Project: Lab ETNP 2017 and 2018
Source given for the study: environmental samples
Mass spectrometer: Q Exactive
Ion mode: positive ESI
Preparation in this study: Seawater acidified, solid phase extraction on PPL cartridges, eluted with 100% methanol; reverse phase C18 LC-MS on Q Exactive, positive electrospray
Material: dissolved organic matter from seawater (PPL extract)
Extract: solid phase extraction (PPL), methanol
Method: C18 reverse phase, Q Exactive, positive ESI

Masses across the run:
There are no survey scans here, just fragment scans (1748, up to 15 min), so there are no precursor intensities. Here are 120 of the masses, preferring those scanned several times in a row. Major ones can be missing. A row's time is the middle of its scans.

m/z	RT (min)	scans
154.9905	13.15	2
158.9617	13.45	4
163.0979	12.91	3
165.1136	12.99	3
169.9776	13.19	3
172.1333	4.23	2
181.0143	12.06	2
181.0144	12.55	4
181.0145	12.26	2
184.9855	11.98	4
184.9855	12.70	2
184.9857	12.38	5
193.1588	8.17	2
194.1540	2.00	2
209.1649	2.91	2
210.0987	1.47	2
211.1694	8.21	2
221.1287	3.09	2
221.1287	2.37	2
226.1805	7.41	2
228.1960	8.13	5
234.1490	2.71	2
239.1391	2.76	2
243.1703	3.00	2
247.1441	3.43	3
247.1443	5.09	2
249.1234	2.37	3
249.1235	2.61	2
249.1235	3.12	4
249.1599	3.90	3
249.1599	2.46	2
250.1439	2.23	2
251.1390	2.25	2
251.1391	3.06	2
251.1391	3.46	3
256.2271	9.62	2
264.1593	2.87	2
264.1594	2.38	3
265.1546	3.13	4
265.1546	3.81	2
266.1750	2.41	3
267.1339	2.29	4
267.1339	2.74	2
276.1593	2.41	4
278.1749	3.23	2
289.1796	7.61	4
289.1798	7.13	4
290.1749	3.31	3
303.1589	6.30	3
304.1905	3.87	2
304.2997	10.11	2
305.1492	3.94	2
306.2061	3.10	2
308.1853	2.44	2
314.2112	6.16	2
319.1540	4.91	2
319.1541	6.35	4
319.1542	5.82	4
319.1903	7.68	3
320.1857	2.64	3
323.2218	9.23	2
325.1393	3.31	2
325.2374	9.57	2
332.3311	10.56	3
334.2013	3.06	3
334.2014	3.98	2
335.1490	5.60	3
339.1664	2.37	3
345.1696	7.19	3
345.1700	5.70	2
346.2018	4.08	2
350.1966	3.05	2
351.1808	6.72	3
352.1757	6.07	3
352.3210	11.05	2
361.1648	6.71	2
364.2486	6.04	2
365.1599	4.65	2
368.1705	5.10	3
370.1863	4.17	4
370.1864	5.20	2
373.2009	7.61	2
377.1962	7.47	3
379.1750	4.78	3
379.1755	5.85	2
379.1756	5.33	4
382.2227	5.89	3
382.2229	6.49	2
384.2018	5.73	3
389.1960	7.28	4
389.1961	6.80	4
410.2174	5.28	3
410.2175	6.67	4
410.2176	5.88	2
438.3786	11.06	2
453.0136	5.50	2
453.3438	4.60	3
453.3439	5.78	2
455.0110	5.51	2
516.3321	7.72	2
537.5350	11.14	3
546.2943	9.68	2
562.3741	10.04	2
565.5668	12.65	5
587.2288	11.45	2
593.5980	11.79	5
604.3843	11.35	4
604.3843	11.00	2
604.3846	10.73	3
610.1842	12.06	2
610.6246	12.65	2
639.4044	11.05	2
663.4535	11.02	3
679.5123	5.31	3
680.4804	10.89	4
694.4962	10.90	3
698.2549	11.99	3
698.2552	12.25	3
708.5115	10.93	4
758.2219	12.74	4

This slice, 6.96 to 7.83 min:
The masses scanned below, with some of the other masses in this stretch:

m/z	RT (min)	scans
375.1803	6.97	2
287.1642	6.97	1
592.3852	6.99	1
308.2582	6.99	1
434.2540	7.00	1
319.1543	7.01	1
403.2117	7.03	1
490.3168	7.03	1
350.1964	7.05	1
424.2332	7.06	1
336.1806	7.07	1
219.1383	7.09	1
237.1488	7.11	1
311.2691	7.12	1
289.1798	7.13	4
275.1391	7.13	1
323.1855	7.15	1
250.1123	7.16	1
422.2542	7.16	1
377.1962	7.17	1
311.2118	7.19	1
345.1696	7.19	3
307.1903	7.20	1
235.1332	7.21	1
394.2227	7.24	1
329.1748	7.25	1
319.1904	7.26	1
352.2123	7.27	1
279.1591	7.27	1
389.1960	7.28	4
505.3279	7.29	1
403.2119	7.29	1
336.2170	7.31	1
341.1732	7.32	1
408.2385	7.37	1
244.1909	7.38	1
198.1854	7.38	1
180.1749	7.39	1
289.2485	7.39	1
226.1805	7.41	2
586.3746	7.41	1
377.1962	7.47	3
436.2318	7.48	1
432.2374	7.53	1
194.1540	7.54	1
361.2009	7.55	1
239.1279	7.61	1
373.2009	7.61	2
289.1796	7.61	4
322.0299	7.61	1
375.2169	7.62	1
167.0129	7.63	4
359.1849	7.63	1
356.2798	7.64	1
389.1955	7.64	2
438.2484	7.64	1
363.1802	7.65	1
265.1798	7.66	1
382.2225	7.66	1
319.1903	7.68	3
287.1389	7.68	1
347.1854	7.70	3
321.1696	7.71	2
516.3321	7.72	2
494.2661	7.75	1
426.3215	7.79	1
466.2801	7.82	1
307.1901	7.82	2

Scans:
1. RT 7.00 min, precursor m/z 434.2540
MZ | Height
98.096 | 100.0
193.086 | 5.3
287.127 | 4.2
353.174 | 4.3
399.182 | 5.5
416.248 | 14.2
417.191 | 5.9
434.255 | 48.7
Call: C24H36NO6+; most likely C24H35NO6 as [M+H]+. No structure assigned.
Ranked candidates for C24H35NO6 [M+H]+:
CC1=CC2OC(=O)C(CN3CCCCC3)C2C(OC(=O)C(C)C)CC(C)(O)C=CC1=O: 11%
not listed: 89%
Annotated peaks:
98.096 C6H12N+
193.086 C11H13O3+
287.127 C17H19O4+
353.174 C22H25O4+
434.255 C24H36NO6+ precursor

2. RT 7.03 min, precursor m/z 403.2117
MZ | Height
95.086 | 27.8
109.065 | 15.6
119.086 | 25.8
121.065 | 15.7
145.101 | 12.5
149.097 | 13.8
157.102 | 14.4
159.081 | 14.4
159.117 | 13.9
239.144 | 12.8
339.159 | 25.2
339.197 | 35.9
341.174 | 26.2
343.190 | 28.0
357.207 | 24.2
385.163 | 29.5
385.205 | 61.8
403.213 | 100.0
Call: Ion formula C23H31O6+; adduct and structure open.
Ranked candidates for C23H30O6 [M+H]+:
CC12CCC3C(CCC4(O)CC(=O)CCC34C=O)C1(O)CCC2C1=CC(=O)OC1: 15%
not listed: 85%
Annotated peaks:
95.086 C7H11+
109.065 C7H9O+
119.086 C9H11+
121.065 C8H9O+
145.101 C11H13+
149.097 C10H13O+
157.102 C12H13+
159.081 C11H11O+
159.117 C12H15+
239.144 C17H19O+
339.159 C21H23O4+
341.174 C21H25O4+ (loss of C2H6O2)
343.190 C21H27O4+ (loss of C2H4O2)
403.213 C23H31O6+ precursor

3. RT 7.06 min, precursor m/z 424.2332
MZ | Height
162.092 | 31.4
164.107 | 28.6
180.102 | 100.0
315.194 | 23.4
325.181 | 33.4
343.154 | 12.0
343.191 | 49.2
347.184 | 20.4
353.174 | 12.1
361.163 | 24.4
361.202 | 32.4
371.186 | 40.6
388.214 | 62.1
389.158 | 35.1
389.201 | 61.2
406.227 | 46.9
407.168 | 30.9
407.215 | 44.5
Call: Ion formula C22H34NO7+; adduct and structure open.

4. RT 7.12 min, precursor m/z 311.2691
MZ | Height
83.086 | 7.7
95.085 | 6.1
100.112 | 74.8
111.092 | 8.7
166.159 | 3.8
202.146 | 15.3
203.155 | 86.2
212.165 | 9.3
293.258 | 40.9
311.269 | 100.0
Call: Best ion formula, uncertain: C18H35N2O2+.
Annotated peaks:
83.086 C6H11+
95.085 C7H11+
100.112 C6H14N+
111.092 C6H11N2+
166.159 C11H20N+
212.165 C12H22NO2+ (loss of C6H13N)
293.258 C18H33N2O+ (loss of H2O)
311.269 C18H35N2O2+ precursor

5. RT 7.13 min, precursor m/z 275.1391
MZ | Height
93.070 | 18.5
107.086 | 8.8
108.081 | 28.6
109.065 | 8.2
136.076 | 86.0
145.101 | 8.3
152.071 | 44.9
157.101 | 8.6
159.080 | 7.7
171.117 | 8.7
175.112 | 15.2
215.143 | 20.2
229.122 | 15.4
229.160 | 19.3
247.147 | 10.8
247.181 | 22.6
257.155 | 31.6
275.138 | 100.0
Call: C15H19N2O3+; most likely C15H18N2O3 as [M+H]+. No structure assigned.
Annotated peaks:
93.070 C7H9+
107.086 C8H11+
108.081 C7H10N+
109.065 C7H9O+
136.076 C8H10NO+
145.101 C11H13+
152.071 C8H10NO2+
157.101 C12H13+
159.080 C11H11O+
171.117 C13H15+
175.112 C12H15O+
275.138 C15H19N2O3+ precursor

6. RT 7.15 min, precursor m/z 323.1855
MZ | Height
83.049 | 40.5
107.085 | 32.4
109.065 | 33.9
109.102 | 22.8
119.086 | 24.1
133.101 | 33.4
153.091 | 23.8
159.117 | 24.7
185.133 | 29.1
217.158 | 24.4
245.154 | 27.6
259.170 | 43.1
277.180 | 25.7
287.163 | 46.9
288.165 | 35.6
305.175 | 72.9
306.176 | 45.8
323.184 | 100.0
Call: C18H27O5+; most likely C18H26O5 as [M+H]+. No structure assigned.
Annotated peaks:
83.049 C5H7O+
107.085 C8H11+
109.065 C7H9O+
109.102 C8H13+
119.086 C9H11+
133.101 C10H13+
153.091 C9H13O2+
159.117 C12H15+
185.133 C14H17+
217.158 C15H21O+
245.154 C16H21O2+ (loss of C2H6O3)
259.170 C17H23O2+ (loss of CH2O2 + H2O)
277.180 C17H25O3+ (loss of CH2O2)
287.163 C18H23O3+ (loss of 2 H2O)
305.175 C18H25O4+ (loss of H2O)
323.184 C18H27O5+ precursor

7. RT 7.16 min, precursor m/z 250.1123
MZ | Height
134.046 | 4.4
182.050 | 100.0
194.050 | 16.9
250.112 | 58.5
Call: Tentatively N-(3-methylbut-2-enyl)-2-methylsulfanyl-7H-purin-6-amine, CSc1nc(NCC=C(C)C)c2[nH]cnc2n1 (C11H15N5S, [M+H]+).
Ranked candidates for C11H15N5S [M+H]+:
N-(3-methylbut-2-enyl)-2-methylsulfanyl-7H-purin-6-amine, CSc1nc(NCC=C(C)C)c2[nH]cnc2n1: 61%
not listed: 39%
Annotated peaks:
134.046 C5H4N5+
182.050 C6H8N5S+ (loss of C5H8)
194.050 C7H8N5S+ (loss of C4H8)
250.112 C11H16N5S+ precursor

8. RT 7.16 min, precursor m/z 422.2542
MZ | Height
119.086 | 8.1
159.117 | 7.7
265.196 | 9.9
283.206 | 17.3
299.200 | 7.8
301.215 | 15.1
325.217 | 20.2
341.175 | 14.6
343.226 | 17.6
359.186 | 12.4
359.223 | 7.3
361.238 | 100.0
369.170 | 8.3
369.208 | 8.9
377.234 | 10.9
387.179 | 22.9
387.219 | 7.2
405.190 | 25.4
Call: C23H36NO6+; most likely C23H32O6 as [M+NH4]+. No structure assigned.
Annotated peaks:
119.086 C9H11+
159.117 C12H15+
265.196 C20H25+
283.206 C20H27O+
299.200 C20H27O2+
301.215 C20H29O2+
325.217 C22H29O2+
341.175 C21H25O4+
343.226 C22H31O3+ (loss of CH5NO3)
359.186 C21H27O5+
359.223 C22H31O4+ (loss of CH5NO2)
361.238 C22H33O4+ (loss of CH3NO2)

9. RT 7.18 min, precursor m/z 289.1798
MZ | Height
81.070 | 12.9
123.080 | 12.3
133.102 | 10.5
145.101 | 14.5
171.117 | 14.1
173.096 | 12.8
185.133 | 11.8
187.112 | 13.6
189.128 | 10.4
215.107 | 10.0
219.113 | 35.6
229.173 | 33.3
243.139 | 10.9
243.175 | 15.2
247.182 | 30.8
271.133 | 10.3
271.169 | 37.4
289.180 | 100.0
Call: Best ion formula, uncertain: C18H25O3+.
Annotated peaks:
81.070 C6H9+
123.080 C8H11O+
133.102 C10H13+
145.101 C11H13+
171.117 C13H15+
173.096 C12H13O+
185.133 C14H17+
187.112 C13H15O+
189.128 C13H17O+
215.107 C14H15O2+ (loss of C4H10O)
243.139 C16H19O2+ (loss of C2H6O)
243.175 C17H23O+ (loss of CH2O2)
271.169 C18H23O2+ (loss of H2O)
289.180 C18H25O3+ precursor

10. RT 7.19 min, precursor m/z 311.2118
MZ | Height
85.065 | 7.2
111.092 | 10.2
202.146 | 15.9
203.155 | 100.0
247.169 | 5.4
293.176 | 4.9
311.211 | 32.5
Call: Ion formula C20H27N2O+; adduct and structure open.
Annotated peaks:
85.065 C5H9O+
111.092 C6H11N2+
202.146 C13H18N2+•
203.155 C13H19N2+
311.211 C20H27N2O+ precursor

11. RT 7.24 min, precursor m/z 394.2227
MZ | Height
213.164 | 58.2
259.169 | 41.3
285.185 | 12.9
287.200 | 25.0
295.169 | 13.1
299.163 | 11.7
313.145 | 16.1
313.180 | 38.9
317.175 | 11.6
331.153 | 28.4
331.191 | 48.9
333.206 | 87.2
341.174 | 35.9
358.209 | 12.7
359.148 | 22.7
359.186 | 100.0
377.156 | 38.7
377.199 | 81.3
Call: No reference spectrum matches. No confident formula. Losses from the precursor: H2O + NH3 to 359.186.

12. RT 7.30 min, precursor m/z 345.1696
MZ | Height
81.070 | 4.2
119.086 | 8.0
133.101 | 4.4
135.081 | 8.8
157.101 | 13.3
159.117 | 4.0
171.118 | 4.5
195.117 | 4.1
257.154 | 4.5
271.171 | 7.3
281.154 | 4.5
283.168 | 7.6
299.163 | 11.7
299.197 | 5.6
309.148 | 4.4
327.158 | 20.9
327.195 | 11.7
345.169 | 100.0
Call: Ion formula C20H25O5+; adduct and structure open.
Annotated peaks:
81.070 C6H9+
119.086 C9H11+
133.101 C10H13+
135.081 C9H11O+
157.101 C12H13+
159.117 C12H15+
195.117 C15H15+
257.154 C17H21O2+ (loss of C3H4O3)
281.154 C19H21O2+ (loss of CH2O2 + H2O)
309.148 C20H21O3+ (loss of 2 H2O)
345.169 C20H25O5+ precursor

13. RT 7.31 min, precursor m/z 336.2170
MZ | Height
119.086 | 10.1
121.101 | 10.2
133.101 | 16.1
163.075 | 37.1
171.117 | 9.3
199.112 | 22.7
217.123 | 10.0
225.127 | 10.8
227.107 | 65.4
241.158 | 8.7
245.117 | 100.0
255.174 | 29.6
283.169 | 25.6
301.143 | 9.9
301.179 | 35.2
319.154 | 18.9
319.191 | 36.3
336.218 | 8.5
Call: C19H30NO4+; most likely C19H26O4 as [M+NH4]+. No structure assigned.
Annotated peaks:
119.086 C9H11+
121.101 C9H13+
133.101 C10H13+
163.075 C10H11O2+
171.117 C13H15+
217.123 C14H17O2+
225.127 C16H17O+
241.158 C17H21O+
255.174 C18H23O+
283.169 C19H23O2+ (loss of 2 H2O + NH3)
301.179 C19H25O3+ (loss of H2O + NH3)
319.191 C19H27O4+ (loss of NH3)
336.218 C19H30NO4+ precursor

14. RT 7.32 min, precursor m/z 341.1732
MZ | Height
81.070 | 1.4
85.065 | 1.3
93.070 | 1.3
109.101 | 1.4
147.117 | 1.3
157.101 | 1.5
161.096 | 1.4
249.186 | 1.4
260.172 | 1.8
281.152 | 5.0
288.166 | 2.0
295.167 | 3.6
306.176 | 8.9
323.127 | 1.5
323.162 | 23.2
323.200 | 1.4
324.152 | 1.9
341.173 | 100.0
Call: Appears at about the same time as scan 13, and together they fit one molecule, C19H26O4, as [M+NH4]+ there and [M+Na]+ here. The ion is then C19H26NaO4+.
Annotated peaks:
81.070 C6H9+
85.065 C5H9O+
93.070 C7H9+
109.101 C8H13+
147.117 C11H15+
157.101 C12H13+
161.096 C11H13O+
295.167 C18H24NaO2+ (loss of CH2O2)
323.162 C19H24NaO3+ (loss of H2O)
341.173 C19H26NaO4+ precursor

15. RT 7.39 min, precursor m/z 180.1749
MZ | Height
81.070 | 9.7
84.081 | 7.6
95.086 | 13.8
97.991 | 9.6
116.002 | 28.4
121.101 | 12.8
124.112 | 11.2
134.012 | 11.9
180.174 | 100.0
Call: C12H22N+; most likely C12H21N as [M+H]+. No structure assigned. This scan alone may not settle the call.
Ranked candidates for C12H21N [M+H]+:
Memantine, CC12CC3CC(C)(C1)CC(N)(C3)C2: 9%
rimantadine, CC(N)C12CC3CC(CC(C3)C1)C2: 6%
2-azatricyclo[6.4.1.02,7]tridecane, C1CCC2CC(C1)C1CCCCN21: 5%
not listed: 80%
Annotated peaks:
81.070 C6H9+ (loss of C6H13N)
84.081 C5H10N+ (loss of C7H12)
95.086 C7H11+ (loss of C5H11N)
121.101 C9H13+ (loss of C3H9N)
124.112 C8H14N+ (loss of C4H8)
180.174 C12H22N+ precursor

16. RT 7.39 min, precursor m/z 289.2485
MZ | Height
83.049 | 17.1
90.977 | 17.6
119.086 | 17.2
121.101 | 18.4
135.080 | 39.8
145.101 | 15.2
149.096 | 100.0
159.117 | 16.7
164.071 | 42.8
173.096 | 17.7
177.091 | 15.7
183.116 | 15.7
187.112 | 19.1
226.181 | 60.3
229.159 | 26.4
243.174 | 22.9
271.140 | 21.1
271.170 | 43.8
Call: Ion formula C15H33N2O3+; adduct and structure open. Another ion of the same compound would help confirm this.

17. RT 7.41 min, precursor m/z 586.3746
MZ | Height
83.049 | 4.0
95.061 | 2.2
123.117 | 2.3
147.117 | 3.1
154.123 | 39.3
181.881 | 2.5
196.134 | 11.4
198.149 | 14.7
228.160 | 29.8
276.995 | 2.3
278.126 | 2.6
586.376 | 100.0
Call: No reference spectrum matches. No confident formula. Low-mass fragments fit 154.123 C9H16NO+, 147.117 C11H15+, 123.117 C9H15+, 83.049 C5H7O+.

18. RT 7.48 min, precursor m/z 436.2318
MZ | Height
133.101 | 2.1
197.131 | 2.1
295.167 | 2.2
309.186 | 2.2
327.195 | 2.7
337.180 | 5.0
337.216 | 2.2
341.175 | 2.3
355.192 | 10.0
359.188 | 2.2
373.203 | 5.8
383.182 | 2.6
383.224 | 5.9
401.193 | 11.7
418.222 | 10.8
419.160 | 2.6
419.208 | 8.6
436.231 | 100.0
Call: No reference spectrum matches. No confident formula. Losses from the precursor: H2O to 418.222. Low-mass fragments fit 133.101 C10H13+.

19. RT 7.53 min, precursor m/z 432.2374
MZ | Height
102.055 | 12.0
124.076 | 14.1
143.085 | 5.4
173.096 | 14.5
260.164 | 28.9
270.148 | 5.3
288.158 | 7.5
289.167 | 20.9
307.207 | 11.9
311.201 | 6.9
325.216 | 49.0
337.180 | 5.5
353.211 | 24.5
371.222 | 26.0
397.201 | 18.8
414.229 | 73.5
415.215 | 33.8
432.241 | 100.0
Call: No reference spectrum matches. No confident formula. Losses from the precursor: H2O + NH3 to 397.201. Low-mass fragments fit 143.085 C11H11+, 124.076 C7H10NO+, 102.055 C4H8NO2+.

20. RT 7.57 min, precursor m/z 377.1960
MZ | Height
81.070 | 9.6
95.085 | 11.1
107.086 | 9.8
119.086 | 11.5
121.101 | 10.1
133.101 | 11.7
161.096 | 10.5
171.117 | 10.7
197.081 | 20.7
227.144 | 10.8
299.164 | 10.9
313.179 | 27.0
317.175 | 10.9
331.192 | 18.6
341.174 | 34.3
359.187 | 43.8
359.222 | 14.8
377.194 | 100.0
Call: C21H29O6+; most likely C21H28O6 as [M+H]+. No structure assigned.
Annotated peaks:
81.070 C6H9+
95.085 C7H11+
107.086 C8H11+
119.086 C9H11+
121.101 C9H13+
133.101 C10H13+
161.096 C11H13O+
171.117 C13H15+
197.081 C10H13O4+
227.144 C16H19O+
299.164 C19H23O3+ (loss of C2H6O3)
313.179 C20H25O3+ (loss of CH2O2 + H2O)
317.175 C19H25O4+ (loss of C2H4O2)
341.174 C21H25O4+ (loss of 2 H2O)
377.194 C21H29O6+ precursor

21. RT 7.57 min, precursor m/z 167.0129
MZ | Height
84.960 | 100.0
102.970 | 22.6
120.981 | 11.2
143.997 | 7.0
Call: Reads as inorganic or metal-containing ion.

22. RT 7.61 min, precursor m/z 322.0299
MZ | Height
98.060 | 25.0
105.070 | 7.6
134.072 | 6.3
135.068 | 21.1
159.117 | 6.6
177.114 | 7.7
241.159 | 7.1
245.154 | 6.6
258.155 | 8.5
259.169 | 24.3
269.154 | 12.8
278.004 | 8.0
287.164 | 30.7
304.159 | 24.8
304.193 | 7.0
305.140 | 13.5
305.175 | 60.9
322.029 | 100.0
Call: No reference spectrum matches. No confident formula. Low-mass fragments fit 105.070 C8H9+, 98.060 C5H8NO+.

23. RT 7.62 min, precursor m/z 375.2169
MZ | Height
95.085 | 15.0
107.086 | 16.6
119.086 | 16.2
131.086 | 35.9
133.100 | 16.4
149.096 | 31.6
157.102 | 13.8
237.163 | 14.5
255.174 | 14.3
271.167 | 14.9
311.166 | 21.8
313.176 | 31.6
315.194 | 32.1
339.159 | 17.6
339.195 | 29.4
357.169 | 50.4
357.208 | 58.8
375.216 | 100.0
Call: Ion formula C22H31O5+; adduct and structure open.
Annotated peaks:
95.085 C7H11+
107.086 C8H11+
119.086 C9H11+
131.086 C10H11+
133.100 C10H13+
149.096 C10H13O+
157.102 C12H13+
237.163 C18H21+
255.174 C18H23O+
339.195 C22H27O3+ (loss of 2 H2O)
375.216 C22H31O5+ precursor

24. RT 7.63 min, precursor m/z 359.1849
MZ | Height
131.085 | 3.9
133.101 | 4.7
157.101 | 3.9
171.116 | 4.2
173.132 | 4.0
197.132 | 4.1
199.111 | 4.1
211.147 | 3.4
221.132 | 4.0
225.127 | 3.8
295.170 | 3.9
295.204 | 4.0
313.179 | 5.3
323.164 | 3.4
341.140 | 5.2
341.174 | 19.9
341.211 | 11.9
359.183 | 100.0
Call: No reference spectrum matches. No confident formula. Losses from the precursor: H2O to 341.174, CH2O2 to 313.179, CH2O2 + H2O to 295.170, C6H10O5 to 197.132. Low-mass fragments fit 173.132 C13H17+, 157.101 C12H13+, 133.101 C10H13+, 131.085 C10H11+.

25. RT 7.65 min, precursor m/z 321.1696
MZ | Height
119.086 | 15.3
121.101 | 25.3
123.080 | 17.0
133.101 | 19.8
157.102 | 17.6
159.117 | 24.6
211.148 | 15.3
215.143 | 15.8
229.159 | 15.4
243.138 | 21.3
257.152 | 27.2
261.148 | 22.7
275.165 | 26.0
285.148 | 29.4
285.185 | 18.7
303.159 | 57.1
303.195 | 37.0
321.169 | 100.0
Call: C18H25O5+; most likely C18H24O5 as [M+H]+. No structure assigned.
Annotated peaks:
119.086 C9H11+
121.101 C9H13+
123.080 C8H11O+
133.101 C10H13+
157.102 C12H13+
159.117 C12H15+
211.148 C16H19+
215.143 C15H19O+
229.159 C16H21O+ (loss of C2H4O4)
243.138 C16H19O2+ (loss of C2H6O3)
261.148 C16H21O3+ (loss of C2H4O2)
275.165 C17H23O3+ (loss of CH2O2)
285.148 C18H21O3+ (loss of 2 H2O)
303.159 C18H23O4+ (loss of H2O)
321.169 C18H25O5+ precursor

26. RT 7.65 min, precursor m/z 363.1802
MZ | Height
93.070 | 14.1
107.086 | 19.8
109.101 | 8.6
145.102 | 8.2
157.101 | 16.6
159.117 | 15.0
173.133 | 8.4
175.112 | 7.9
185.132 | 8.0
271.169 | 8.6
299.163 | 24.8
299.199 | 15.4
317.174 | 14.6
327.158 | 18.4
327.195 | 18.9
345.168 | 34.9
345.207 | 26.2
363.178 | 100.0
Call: C20H27O6+; most likely C20H26O6 as [M+H]+. No structure assigned.
Annotated peaks:
93.070 C7H9+
107.086 C8H11+
109.101 C8H13+
145.102 C11H13+
157.101 C12H13+
159.117 C12H15+
173.133 C13H17+
175.112 C12H15O+
185.132 C14H17+
271.169 C18H23O2+ (loss of C2H4O4)
299.163 C19H23O3+ (loss of CH2O2 + H2O)
317.174 C19H25O4+ (loss of CH2O2)
327.158 C20H23O4+ (loss of 2 H2O)
363.178 C20H27O6+ precursor

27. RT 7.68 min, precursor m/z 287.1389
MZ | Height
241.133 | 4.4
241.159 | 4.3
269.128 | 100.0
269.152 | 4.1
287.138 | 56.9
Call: Best ion formula, uncertain: C16H19N2O3+.
Ranked candidates for C16H18N2O3 [M+H]+:
OCC(O)C(O)CCc1nccc2c1[nH]c1ccccc12 (in silico): 12%
Epiisopiloturine, Cn1cnc(CC2COC(=O)C2C(O)c2ccccc2)c1: 5%
Pilosine, Cn1cncc1CC1COC(=O)C1C(O)c1ccccc1: 4%
not listed: 79%
Annotated peaks:
241.133 C15H17N2O+ (loss of CH2O2)
269.128 C16H17N2O2+ (loss of H2O)
287.138 C16H19N2O3+ precursor

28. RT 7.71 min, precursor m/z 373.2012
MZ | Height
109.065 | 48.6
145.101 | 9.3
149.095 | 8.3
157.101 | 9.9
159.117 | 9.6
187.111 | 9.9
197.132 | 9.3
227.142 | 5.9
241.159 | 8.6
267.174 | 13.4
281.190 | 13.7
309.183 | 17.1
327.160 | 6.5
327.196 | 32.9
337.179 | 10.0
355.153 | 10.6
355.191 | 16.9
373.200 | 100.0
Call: C22H29O5+; most likely C22H28O5 as [M+H]+. No structure assigned.
Annotated peaks:
109.065 C7H9O+
145.101 C11H13+
149.095 C10H13O+
157.101 C12H13+
159.117 C12H15+
187.111 C13H15O+
197.132 C15H17+
227.142 C16H19O+
241.159 C17H21O+
267.174 C19H23O+
281.190 C20H25O+ (loss of C2H4O4)
327.160 C20H23O4+ (loss of C2H6O)
327.196 C21H27O3+ (loss of CH2O2)
355.191 C22H27O4+ (loss of H2O)
373.200 C22H29O5+ precursor

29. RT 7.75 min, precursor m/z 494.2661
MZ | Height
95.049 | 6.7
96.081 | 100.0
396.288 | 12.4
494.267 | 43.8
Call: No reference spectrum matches. Tentative formulas, best first: C28H36N3O5+ 0.08. Losses from the precursor: H3PO4 to 396.288. Low-mass fragments fit 96.081 C6H10N+, 95.049 C6H7O+.

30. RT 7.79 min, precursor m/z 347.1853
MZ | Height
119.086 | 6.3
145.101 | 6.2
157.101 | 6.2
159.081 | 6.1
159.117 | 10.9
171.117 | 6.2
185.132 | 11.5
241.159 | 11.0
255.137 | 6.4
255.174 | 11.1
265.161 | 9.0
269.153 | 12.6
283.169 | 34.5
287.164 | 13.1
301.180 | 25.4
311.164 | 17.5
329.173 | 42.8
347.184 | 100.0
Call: Ion formula C20H27O5+; adduct and structure open.
Annotated peaks:
119.086 C9H11+
145.101 C11H13+
157.101 C12H13+
159.081 C11H11O+
159.117 C12H15+
171.117 C13H15+
185.132 C14H17+
241.159 C17H21O+
255.137 C17H19O2+ (loss of C3H8O3)
255.174 C18H23O+ (loss of C2H4O4)
269.153 C18H21O2+ (loss of C2H6O3)
283.169 C19H23O2+ (loss of CH2O2 + H2O)
287.164 C18H23O3+ (loss of C2H4O2)
301.180 C19H25O3+ (loss of CH2O2)
311.164 C20H23O3+ (loss of 2 H2O)
347.184 C20H27O5+ precursor

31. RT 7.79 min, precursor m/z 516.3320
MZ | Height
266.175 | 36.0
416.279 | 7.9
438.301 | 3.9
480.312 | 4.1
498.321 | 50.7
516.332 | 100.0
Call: Ion formula C30H46NO6+; adduct and structure open.
Annotated peaks:
266.175 C15H24NO3+
416.279 C25H38NO4+
438.301 C28H40NO3+ (loss of C2H6O3)
480.312 C30H42NO4+ (loss of 2 H2O)
498.321 C30H44NO5+ (loss of H2O)
516.332 C30H46NO6+ precursor

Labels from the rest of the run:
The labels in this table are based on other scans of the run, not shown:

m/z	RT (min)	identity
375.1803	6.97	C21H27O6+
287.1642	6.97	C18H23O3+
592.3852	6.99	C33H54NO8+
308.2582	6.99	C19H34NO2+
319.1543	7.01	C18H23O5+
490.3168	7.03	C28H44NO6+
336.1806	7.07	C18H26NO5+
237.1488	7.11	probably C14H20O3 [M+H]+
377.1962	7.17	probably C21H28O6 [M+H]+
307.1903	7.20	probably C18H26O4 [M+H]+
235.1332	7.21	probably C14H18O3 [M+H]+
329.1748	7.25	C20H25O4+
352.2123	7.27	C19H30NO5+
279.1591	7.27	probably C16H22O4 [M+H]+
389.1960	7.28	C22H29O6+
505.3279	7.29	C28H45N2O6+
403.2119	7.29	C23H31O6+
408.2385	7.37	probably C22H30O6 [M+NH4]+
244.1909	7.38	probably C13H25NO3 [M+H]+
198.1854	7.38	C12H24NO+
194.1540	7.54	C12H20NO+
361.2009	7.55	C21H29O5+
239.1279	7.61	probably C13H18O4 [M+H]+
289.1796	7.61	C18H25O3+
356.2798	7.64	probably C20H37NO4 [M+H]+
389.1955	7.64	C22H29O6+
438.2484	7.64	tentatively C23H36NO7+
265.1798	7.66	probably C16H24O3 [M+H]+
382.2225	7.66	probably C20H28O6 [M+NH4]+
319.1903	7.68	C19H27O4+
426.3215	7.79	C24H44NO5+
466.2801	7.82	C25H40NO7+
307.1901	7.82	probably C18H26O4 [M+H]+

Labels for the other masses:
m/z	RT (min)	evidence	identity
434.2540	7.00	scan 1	probably C24H35NO6 [M+H]+
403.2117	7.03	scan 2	C23H31O6+
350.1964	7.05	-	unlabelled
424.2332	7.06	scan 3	probably C22H34NO7+
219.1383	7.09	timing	probably [M+H-H2O]+ of the molecule that gives 237.1488 (C14H20O3)
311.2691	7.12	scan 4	tentatively C18H35N2O2+
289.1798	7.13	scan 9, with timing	probably [M+H-H2O]+ of the molecule that gives 307.1903 (C18H26O4)
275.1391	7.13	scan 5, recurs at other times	probably C15H18N2O3 [M+H]+ (perhaps background, or a peak's tail)
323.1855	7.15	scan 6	probably C18H26O5 [M+H]+
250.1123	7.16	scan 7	tentatively N-(3-methylbut-2-enyl)-2-methylsulfanyl-7H-purin-6-amine, C11H15N5S [M+H]+
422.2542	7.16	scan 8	probably C23H32O6 [M+NH4]+
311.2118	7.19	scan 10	C20H27N2O+
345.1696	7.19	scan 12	C20H25O5+
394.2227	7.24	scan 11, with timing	probably [M+NH4]+ of the molecule that gives 377.1962 (C21H28O6)
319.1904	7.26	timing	probably [M+H]+ of the molecule that gives 336.2170 (C19H26O4)
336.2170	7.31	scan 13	probably C19H26O4 [M+NH4]+
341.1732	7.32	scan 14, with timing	probably [M+Na]+ of the molecule that gives 336.2170 (C19H26O4)
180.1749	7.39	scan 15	probably C12H21N [M+H]+
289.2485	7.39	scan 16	probably C15H33N2O3+
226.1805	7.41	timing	probably [M+H-H2O]+ of the molecule that gives 244.1909 (C13H25NO3)
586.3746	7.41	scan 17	unlabelled
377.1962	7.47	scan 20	probably C21H28O6 [M+H]+
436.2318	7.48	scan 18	unlabelled
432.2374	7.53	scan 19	unlabelled
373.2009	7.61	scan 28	probably C22H28O5 [M+H]+
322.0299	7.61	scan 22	unlabelled
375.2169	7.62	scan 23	C22H31O5+
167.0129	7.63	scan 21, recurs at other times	probably an inorganic or metal-containing ion (perhaps background, or a peak's tail)
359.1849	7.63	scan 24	unlabelled
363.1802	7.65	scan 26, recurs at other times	probably C20H26O6 [M+H]+ (perhaps background, or a peak's tail)
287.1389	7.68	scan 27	tentatively C16H19N2O3+
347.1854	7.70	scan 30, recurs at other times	C20H27O5+ (perhaps background, or a peak's tail)
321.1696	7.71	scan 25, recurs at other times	probably C18H24O5 [M+H]+ (perhaps background, or a peak's tail)
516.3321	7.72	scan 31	C30H46NO6+
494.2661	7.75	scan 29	unlabelled

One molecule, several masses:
- At 7.11 min, 2 masses probably come from one molecule, C14H20O3: 237.1488 [M+H]+ and 219.1383 [M+H-H2O]+.
- At 7.17 min, 2 masses probably come from one molecule, C21H28O6: 377.1962 [M+H]+ and 394.2227 [M+NH4]+.
- At 7.20 min, 2 masses probably come from one molecule, C18H26O4: 307.1903 [M+H]+ and 289.1798 [M+H-H2O]+.
- At 7.31 min, 3 masses probably come from one molecule, C19H26O4: 336.2170 [M+NH4]+, 319.1904 [M+H]+ and 341.1732 [M+Na]+.
- At 7.38 min, 2 masses probably come from one molecule, C13H25NO3: 244.1909 [M+H]+ and 226.1805 [M+H-H2O]+.